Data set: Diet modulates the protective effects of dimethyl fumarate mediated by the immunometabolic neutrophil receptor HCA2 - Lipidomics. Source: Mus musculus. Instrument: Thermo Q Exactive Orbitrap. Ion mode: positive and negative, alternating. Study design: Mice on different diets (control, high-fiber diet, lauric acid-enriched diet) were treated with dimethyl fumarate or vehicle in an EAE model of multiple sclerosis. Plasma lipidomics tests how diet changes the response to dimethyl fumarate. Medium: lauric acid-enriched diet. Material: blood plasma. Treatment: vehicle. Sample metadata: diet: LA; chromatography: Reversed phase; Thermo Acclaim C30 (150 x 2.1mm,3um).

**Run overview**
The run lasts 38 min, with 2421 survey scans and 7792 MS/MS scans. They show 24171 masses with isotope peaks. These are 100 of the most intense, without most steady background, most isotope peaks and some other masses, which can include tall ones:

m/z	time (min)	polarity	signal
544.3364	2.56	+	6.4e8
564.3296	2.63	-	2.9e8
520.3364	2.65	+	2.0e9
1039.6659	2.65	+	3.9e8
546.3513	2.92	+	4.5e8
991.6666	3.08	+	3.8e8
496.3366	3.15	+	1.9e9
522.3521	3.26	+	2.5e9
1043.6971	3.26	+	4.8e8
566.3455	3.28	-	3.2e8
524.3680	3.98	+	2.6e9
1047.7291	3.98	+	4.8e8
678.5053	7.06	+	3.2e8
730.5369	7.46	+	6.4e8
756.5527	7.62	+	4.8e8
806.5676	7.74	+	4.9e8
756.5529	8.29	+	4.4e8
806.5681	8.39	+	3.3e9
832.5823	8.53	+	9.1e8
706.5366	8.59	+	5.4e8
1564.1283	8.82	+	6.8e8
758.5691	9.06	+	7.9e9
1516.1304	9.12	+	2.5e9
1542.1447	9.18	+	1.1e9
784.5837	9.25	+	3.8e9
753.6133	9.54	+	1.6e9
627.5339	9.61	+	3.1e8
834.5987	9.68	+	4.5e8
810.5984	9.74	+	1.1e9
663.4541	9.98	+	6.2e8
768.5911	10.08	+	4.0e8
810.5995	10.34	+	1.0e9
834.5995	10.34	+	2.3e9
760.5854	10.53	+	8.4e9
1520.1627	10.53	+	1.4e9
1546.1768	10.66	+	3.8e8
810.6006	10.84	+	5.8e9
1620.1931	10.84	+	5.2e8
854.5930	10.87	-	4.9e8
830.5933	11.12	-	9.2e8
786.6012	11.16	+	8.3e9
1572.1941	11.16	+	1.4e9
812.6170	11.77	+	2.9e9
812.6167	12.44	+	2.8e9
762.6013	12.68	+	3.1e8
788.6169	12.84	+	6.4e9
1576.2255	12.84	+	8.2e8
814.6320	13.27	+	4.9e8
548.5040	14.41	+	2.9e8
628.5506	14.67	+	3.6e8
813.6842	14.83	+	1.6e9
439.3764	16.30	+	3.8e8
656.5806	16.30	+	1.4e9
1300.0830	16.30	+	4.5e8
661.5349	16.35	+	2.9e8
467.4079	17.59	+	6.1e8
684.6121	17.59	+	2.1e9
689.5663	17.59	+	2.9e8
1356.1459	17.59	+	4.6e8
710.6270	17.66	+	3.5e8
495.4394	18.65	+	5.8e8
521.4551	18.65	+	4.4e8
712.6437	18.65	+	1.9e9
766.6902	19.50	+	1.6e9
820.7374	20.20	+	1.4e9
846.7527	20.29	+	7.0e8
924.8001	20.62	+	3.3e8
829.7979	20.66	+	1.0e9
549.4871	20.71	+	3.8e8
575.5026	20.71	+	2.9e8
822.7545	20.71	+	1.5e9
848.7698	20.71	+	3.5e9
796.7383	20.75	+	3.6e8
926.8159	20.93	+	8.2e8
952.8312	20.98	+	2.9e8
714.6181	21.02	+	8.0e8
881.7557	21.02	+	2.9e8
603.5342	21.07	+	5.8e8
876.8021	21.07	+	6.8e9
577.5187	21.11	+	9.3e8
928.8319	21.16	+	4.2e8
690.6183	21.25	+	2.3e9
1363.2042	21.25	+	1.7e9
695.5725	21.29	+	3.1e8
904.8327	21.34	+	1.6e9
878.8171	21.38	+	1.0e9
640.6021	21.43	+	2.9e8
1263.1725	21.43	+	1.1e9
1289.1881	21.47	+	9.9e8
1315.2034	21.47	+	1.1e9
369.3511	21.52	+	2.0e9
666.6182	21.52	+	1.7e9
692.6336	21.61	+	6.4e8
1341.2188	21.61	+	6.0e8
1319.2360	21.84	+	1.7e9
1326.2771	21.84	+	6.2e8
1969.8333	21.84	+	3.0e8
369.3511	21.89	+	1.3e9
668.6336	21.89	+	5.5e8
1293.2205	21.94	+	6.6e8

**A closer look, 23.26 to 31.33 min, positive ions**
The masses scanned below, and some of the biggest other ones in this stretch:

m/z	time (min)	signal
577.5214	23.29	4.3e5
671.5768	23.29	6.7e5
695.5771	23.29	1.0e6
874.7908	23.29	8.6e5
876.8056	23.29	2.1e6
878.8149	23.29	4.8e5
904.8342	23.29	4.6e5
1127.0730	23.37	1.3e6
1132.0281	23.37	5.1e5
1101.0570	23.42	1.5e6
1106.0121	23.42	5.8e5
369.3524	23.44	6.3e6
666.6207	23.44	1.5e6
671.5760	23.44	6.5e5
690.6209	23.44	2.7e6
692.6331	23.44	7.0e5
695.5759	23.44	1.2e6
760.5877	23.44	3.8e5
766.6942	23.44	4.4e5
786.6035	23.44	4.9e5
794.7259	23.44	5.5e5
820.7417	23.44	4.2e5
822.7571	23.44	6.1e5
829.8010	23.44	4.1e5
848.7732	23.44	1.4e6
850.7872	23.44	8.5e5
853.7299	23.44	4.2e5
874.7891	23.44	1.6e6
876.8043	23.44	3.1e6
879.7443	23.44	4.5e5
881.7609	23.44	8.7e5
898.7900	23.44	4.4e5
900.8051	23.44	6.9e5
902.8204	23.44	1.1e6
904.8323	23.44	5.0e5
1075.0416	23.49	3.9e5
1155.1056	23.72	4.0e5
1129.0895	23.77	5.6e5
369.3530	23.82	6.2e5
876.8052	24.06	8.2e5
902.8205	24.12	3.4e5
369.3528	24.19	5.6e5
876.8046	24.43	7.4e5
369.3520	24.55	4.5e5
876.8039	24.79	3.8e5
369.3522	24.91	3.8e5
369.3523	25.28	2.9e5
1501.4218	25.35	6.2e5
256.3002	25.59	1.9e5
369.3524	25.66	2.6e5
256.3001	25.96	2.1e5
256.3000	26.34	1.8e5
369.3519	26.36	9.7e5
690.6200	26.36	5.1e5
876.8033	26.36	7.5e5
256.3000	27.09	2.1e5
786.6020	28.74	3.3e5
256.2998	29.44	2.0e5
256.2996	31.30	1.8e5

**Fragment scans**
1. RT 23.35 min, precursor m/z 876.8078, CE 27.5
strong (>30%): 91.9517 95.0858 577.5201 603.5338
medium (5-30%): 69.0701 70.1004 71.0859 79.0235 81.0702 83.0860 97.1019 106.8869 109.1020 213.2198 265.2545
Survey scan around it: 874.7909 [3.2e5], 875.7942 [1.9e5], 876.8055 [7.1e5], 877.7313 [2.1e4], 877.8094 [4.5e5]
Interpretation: Ion formula probably C55H106NO6+.
Annotated peaks: 69.0701 = C5H9+; 71.0859 = C5H11+; 81.0702 = C6H9+; 83.0860 = C6H11+; 95.0858 = C7H11+; 97.1019 = C7H13+; 109.1020 = C8H13+; 265.2545 = C18H33O+; 577.5201 = C37H69O4+; 603.5338 = C39H71O4+

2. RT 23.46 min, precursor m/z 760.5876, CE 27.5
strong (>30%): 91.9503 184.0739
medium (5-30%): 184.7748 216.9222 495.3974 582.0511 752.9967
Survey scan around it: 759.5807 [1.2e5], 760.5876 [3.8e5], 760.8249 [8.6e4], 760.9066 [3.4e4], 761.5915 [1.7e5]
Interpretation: Fragments are those of a phosphatidylcholine. Mass fits PC 34:1, C42H82NO8P, as [M+H]+.
Annotated peaks: 184.0739 = C5H15NO4P+; 495.3974 = C30H56O3P+

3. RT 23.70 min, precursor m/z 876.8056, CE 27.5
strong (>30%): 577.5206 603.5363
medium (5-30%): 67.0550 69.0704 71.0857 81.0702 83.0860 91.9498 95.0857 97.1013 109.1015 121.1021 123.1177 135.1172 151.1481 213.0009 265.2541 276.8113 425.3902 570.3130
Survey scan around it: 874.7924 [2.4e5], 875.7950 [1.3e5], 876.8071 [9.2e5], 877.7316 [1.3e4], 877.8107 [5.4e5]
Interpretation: Level 3: TG 52:2 | C55H102O6 | [M+NH4]+.
Annotated peaks: 67.0550 = C5H7+; 69.0704 = C5H9+; 71.0857 = C5H11+; 81.0702 = C6H9+; 83.0860 = C6H11+; 95.0857 = C7H11+; 97.1013 = C7H13+; 109.1015 = C8H13+; 121.1021 = C9H13+; 123.1177 = C9H15+; 135.1172 = C10H15+; 151.1481 = C11H19+; 265.2541 = C18H33O+; 577.5206 = C37H69O4+; 603.5363 = C39H71O4+

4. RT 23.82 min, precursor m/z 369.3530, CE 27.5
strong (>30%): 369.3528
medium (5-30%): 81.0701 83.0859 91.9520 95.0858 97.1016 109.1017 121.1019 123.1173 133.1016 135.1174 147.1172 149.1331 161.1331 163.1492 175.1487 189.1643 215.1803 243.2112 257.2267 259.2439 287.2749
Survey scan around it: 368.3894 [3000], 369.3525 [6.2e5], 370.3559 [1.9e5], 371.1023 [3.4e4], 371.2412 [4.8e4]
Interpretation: Ion formula C27H45+; adduct and structure open.
Annotated peaks: 81.0701 = C6H9+; 83.0859 = C6H11+; 95.0858 = C7H11+; 97.1016 = C7H13+; 109.1017 = C8H13+; 121.1019 = C9H13+; 123.1173 = C9H15+; 133.1016 = C10H13+; 135.1174 = C10H15+; 147.1172 = C11H15+; 149.1331 = C11H17+; 161.1331 = C12H17+; 163.1492 = C12H19+; 175.1487 = C13H19+; 189.1643 = C14H21+; 215.1803 = C16H23+; 243.2112 = C18H27+; 257.2267 = C19H29+; 259.2439 = C19H31+; 287.2749 = C21H35+ (loss of C6H10); 369.3528 = C27H45+ (precursor)

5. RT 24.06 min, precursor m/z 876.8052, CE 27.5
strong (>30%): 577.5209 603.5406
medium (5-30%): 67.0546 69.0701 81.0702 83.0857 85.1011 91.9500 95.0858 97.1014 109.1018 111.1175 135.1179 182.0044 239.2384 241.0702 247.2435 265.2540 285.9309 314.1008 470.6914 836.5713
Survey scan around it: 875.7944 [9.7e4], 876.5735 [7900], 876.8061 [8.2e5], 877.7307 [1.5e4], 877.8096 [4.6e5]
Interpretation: Lipid: TG 52:2 (C55H102O6, [M+NH4]+).
Annotated peaks: 67.0546 = C5H7+; 69.0701 = C5H9+; 81.0702 = C6H9+; 83.0857 = C6H11+; 85.1011 = C6H13+; 95.0858 = C7H11+; 97.1014 = C7H13+; 109.1018 = C8H13+; 111.1175 = C8H15+; 135.1179 = C10H15+; 239.2384 = C16H31O+; 241.0702 = C11H13O6+; 247.2435 = C18H31+; 265.2540 = C18H33O+; 577.5209 = C37H69O4+; 603.5406 = C39H71O4+

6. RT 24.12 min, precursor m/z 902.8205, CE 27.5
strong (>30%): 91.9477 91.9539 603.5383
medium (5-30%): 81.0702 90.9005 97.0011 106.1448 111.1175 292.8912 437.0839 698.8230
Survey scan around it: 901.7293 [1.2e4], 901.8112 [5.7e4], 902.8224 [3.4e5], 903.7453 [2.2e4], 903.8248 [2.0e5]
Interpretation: [M+NH4]+ of TG 54:3, C57H104O6 (rule-based lipid annotation). Sum composition; the individual chains are not resolved.
Annotated peaks: 81.0702 = C6H9+; 111.1175 = C8H15+; 603.5383 = C39H71O4+

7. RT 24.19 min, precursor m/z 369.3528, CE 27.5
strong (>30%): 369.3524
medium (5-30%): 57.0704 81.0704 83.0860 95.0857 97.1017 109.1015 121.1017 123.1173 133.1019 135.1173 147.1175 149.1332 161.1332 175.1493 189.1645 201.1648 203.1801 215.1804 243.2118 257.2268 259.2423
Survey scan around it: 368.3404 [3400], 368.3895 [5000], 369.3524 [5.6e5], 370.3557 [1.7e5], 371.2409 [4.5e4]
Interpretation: Ion formula C27H45+; adduct and structure open.
Annotated peaks: 57.0704 = C4H9+; 81.0704 = C6H9+; 83.0860 = C6H11+; 95.0857 = C7H11+; 97.1017 = C7H13+; 109.1015 = C8H13+; 121.1017 = C9H13+; 123.1173 = C9H15+; 133.1019 = C10H13+; 135.1173 = C10H15+; 147.1175 = C11H15+; 149.1332 = C11H17+; 161.1332 = C12H17+; 175.1493 = C13H19+; 189.1645 = C14H21+; 201.1648 = C15H21+; 203.1801 = C15H23+; 215.1804 = C16H23+; 243.2118 = C18H27+; 257.2268 = C19H29+; 259.2423 = C19H31+; 369.3524 = C27H45+ (precursor)

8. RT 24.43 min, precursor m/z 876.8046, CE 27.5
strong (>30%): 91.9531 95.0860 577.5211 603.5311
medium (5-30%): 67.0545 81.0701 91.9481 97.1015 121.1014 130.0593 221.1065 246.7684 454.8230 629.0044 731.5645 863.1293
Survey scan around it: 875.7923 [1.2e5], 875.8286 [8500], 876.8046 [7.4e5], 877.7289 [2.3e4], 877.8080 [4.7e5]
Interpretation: Level 3: TG 52:2 | C55H102O6 | [M+NH4]+.
Annotated peaks: 67.0545 = C5H7+; 81.0701 = C6H9+; 95.0860 = C7H11+; 97.1015 = C7H13+; 121.1014 = C9H13+; 577.5211 = C37H69O4+; 603.5311 = C39H71O4+

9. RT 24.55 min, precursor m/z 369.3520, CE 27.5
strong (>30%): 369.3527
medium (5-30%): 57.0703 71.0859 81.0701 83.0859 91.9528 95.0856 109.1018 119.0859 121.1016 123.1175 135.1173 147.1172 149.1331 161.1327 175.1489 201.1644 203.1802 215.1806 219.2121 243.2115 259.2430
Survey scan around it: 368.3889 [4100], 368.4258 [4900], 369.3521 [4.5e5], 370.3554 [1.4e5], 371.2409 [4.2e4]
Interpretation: Ion formula C27H45+; adduct and structure open.
Annotated peaks: 57.0703 = C4H9+; 71.0859 = C5H11+; 81.0701 = C6H9+; 83.0859 = C6H11+; 95.0856 = C7H11+; 109.1018 = C8H13+; 119.0859 = C9H11+; 121.1016 = C9H13+; 123.1175 = C9H15+; 135.1173 = C10H15+; 147.1172 = C11H15+; 149.1331 = C11H17+; 161.1327 = C12H17+; 175.1489 = C13H19+; 201.1644 = C15H21+; 203.1802 = C15H23+; 215.1806 = C16H23+; 219.2121 = C16H27+; 243.2115 = C18H27+; 259.2430 = C19H31+; 369.3527 = C27H45+ (precursor)

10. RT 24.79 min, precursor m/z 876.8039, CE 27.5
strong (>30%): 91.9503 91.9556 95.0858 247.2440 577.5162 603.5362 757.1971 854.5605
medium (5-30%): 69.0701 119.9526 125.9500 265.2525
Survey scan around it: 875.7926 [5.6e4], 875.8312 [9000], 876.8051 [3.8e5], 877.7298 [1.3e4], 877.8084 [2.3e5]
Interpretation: Level 3: TG 52:2 | C55H102O6 | [M+NH4]+.
Annotated peaks: 69.0701 = C5H9+; 95.0858 = C7H11+; 247.2440 = C18H31+; 265.2525 = C18H33O+; 577.5162 = C37H69O4+; 603.5362 = C39H71O4+

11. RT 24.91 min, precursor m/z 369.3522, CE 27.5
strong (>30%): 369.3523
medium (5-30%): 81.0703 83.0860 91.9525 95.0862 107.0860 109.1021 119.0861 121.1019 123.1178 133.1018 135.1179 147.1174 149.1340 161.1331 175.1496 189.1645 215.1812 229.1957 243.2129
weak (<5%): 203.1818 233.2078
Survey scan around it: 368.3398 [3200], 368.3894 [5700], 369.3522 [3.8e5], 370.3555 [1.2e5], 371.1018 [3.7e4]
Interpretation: Ion formula C27H45+; adduct and structure open.
Annotated peaks: 81.0703 = C6H9+; 83.0860 = C6H11+; 95.0862 = C7H11+; 107.0860 = C8H11+; 109.1021 = C8H13+; 119.0861 = C9H11+; 121.1019 = C9H13+; 123.1178 = C9H15+; 133.1018 = C10H13+; 135.1179 = C10H15+; 147.1174 = C11H15+; 149.1340 = C11H17+; 161.1331 = C12H17+; 175.1496 = C13H19+; 189.1645 = C14H21+; 203.1818 = C15H23+; 215.1812 = C16H23+; 229.1957 = C17H25+; 243.2129 = C18H27+; 369.3523 = C27H45+ (precursor)

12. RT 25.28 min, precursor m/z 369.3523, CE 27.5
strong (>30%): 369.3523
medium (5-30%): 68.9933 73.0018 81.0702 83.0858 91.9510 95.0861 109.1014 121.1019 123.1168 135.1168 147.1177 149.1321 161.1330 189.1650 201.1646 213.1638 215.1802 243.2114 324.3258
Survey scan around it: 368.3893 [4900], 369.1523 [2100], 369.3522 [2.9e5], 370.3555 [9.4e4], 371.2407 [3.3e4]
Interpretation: Ion formula C27H45+; adduct and structure open.
Annotated peaks: 81.0702 = C6H9+; 83.0858 = C6H11+; 95.0861 = C7H11+; 109.1014 = C8H13+; 121.1019 = C9H13+; 123.1168 = C9H15+; 135.1168 = C10H15+; 147.1177 = C11H15+; 149.1321 = C11H17+; 161.1330 = C12H17+; 189.1650 = C14H21+; 201.1646 = C15H21+; 213.1638 = C16H21+; 215.1802 = C16H23+; 243.2114 = C18H27+; 369.3523 = C27H45+ (precursor)

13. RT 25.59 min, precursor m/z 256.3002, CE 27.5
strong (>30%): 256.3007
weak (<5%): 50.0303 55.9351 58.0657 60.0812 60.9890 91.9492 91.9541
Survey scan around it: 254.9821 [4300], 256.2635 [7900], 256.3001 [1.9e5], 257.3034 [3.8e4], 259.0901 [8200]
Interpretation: Tentatively Trimethyltetradecylammonium, CCCCCCCCCCCCCC[N+](C)(C)C or a related isomer (C17H38N, [M]+).

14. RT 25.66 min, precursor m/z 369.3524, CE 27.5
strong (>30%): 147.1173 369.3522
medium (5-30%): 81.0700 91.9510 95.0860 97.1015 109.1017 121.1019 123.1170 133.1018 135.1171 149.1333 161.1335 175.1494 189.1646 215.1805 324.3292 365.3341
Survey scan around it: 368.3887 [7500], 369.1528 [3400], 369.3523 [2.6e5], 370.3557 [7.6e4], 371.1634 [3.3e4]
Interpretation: Ion formula C27H45+; adduct and structure open.
Annotated peaks: 81.0700 = C6H9+; 95.0860 = C7H11+; 97.1015 = C7H13+; 109.1017 = C8H13+; 121.1019 = C9H13+; 123.1170 = C9H15+; 133.1018 = C10H13+; 135.1171 = C10H15+; 147.1173 = C11H15+; 149.1333 = C11H17+; 161.1335 = C12H17+; 175.1494 = C13H19+; 189.1646 = C14H21+; 215.1805 = C16H23+; 369.3522 = C27H45+ (precursor)

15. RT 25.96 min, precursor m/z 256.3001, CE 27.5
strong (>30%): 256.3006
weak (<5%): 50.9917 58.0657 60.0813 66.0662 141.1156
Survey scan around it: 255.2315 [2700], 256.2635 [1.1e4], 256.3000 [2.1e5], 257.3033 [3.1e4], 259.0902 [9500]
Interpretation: Ion formula C17H38N+; adduct and structure open. Likely class: Organonitrogen compounds.
Annotated peaks: 58.0657 = C3H8N+; 60.0813 = C3H10N+; 256.3006 = C17H38N+ (precursor)

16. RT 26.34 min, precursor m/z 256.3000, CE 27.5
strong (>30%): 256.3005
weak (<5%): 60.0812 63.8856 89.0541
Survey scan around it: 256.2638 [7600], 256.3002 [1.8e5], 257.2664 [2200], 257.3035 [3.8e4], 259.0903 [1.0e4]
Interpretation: Ion formula C17H38N+; adduct and structure open. Likely class: Organonitrogen compounds.
Annotated peaks: 60.0812 = C3H10N+; 256.3005 = C17H38N+ (precursor)

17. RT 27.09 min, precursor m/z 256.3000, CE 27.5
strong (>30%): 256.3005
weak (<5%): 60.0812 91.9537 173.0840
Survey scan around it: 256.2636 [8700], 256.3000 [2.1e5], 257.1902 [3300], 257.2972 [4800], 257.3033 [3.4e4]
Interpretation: Ion formula C17H38N+; adduct and structure open.
Annotated peaks: 60.0812 = C3H10N+; 256.3005 = C17H38N+ (precursor)

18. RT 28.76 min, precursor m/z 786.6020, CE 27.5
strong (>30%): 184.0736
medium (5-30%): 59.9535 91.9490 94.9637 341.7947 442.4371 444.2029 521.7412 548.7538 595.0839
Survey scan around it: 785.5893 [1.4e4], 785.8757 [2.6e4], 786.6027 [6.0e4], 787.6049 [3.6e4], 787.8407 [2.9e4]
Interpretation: Lipid: PC 36:2 (C44H84NO8P, [M+H]+).
Annotated peaks: 184.0736 = C5H15NO4P+

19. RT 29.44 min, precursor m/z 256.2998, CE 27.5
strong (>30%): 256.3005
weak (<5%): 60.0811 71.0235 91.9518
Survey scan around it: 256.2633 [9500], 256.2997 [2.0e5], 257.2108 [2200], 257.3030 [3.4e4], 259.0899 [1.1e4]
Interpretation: Ion formula C17H38N+; adduct and structure open.
Annotated peaks: 60.0811 = C3H10N+; 256.3005 = C17H38N+ (precursor)
Chance of each structure for C17H38N [M]+: Trimethyltetradecylammonium, CCCCCCCCCCCCCC[N+](C)(C)C (0.41); none of these (0.59)

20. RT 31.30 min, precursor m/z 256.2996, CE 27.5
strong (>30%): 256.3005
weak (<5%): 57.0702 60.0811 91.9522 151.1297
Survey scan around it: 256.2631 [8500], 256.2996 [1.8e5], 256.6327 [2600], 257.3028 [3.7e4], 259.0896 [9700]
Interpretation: Ion formula C17H38N+; adduct and structure open.
Annotated peaks: 57.0702 = C4H9+; 60.0811 = C3H10N+; 256.3005 = C17H38N+ (precursor)

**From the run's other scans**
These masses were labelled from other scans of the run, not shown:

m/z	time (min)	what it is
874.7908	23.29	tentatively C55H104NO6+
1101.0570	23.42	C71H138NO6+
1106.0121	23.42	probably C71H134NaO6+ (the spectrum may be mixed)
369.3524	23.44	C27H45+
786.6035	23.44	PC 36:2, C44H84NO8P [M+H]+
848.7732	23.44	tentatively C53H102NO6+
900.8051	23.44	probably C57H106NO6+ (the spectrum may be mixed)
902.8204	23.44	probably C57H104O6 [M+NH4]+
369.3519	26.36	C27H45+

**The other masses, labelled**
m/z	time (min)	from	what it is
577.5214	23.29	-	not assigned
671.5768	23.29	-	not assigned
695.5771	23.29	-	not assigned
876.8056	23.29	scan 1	tentatively C55H106NO6+
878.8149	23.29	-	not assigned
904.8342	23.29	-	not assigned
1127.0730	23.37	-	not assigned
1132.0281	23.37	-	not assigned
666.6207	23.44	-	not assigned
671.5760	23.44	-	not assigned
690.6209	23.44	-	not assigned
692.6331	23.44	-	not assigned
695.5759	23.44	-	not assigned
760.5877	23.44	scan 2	PC 34:1, C42H82NO8P [M+H]+
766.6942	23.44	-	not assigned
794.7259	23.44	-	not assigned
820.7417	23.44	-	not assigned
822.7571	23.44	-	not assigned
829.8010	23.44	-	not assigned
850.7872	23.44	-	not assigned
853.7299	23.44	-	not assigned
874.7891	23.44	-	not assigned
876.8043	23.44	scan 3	TG 52:2, C55H102O6 [M+NH4]+
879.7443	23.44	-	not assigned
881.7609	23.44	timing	probably [M+Na]+ of the molecule that gives 876.8043 (TG 52:2)
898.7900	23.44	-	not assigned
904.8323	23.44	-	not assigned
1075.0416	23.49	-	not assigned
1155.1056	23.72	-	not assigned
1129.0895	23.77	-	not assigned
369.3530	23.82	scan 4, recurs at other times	C27H45+ (perhaps background, or a peak's tail)
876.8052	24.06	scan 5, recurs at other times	TG 52:2, C55H102O6 [M+NH4]+ (perhaps background, or a peak's tail)
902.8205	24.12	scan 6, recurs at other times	TG 54:3, C57H104O6 [M+NH4]+ (perhaps background, or a peak's tail)
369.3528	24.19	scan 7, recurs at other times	C27H45+ (perhaps background, or a peak's tail)
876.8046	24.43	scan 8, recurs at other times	TG 52:2, C55H102O6 [M+NH4]+ (perhaps background, or a peak's tail)
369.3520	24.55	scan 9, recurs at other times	C27H45+ (perhaps background, or a peak's tail)
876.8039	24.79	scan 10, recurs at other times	TG 52:2, C55H102O6 [M+NH4]+ (perhaps background, or a peak's tail)
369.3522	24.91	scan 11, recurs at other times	C27H45+ (perhaps background, or a peak's tail)
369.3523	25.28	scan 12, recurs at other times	C27H45+ (perhaps background, or a peak's tail)
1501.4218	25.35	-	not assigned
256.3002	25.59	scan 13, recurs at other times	tentatively Trimethyltetradecylammonium or an isomer, C17H38N [M]+, usually a lab contaminant (perhaps background, or a peak's tail)
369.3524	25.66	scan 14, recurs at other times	C27H45+ (perhaps background, or a peak's tail)
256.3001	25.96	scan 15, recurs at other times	C17H38N+ (perhaps background, or a peak's tail)
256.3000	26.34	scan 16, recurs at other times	C17H38N+ (perhaps background, or a peak's tail)
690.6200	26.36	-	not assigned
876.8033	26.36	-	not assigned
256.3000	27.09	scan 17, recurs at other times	C17H38N+ (perhaps background, or a peak's tail)
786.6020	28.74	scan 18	PC 36:2, C44H84NO8P [M+H]+
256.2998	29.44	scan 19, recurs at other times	C17H38N+ (perhaps background, or a peak's tail)
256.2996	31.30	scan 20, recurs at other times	C17H38N+ (perhaps background, or a peak's tail)

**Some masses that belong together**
- At 23.44 min, 2 masses probably come from one molecule, TG 52:2 (C55H102O6): 876.8043 [M+NH4]+ and 881.7609 [M+Na]+.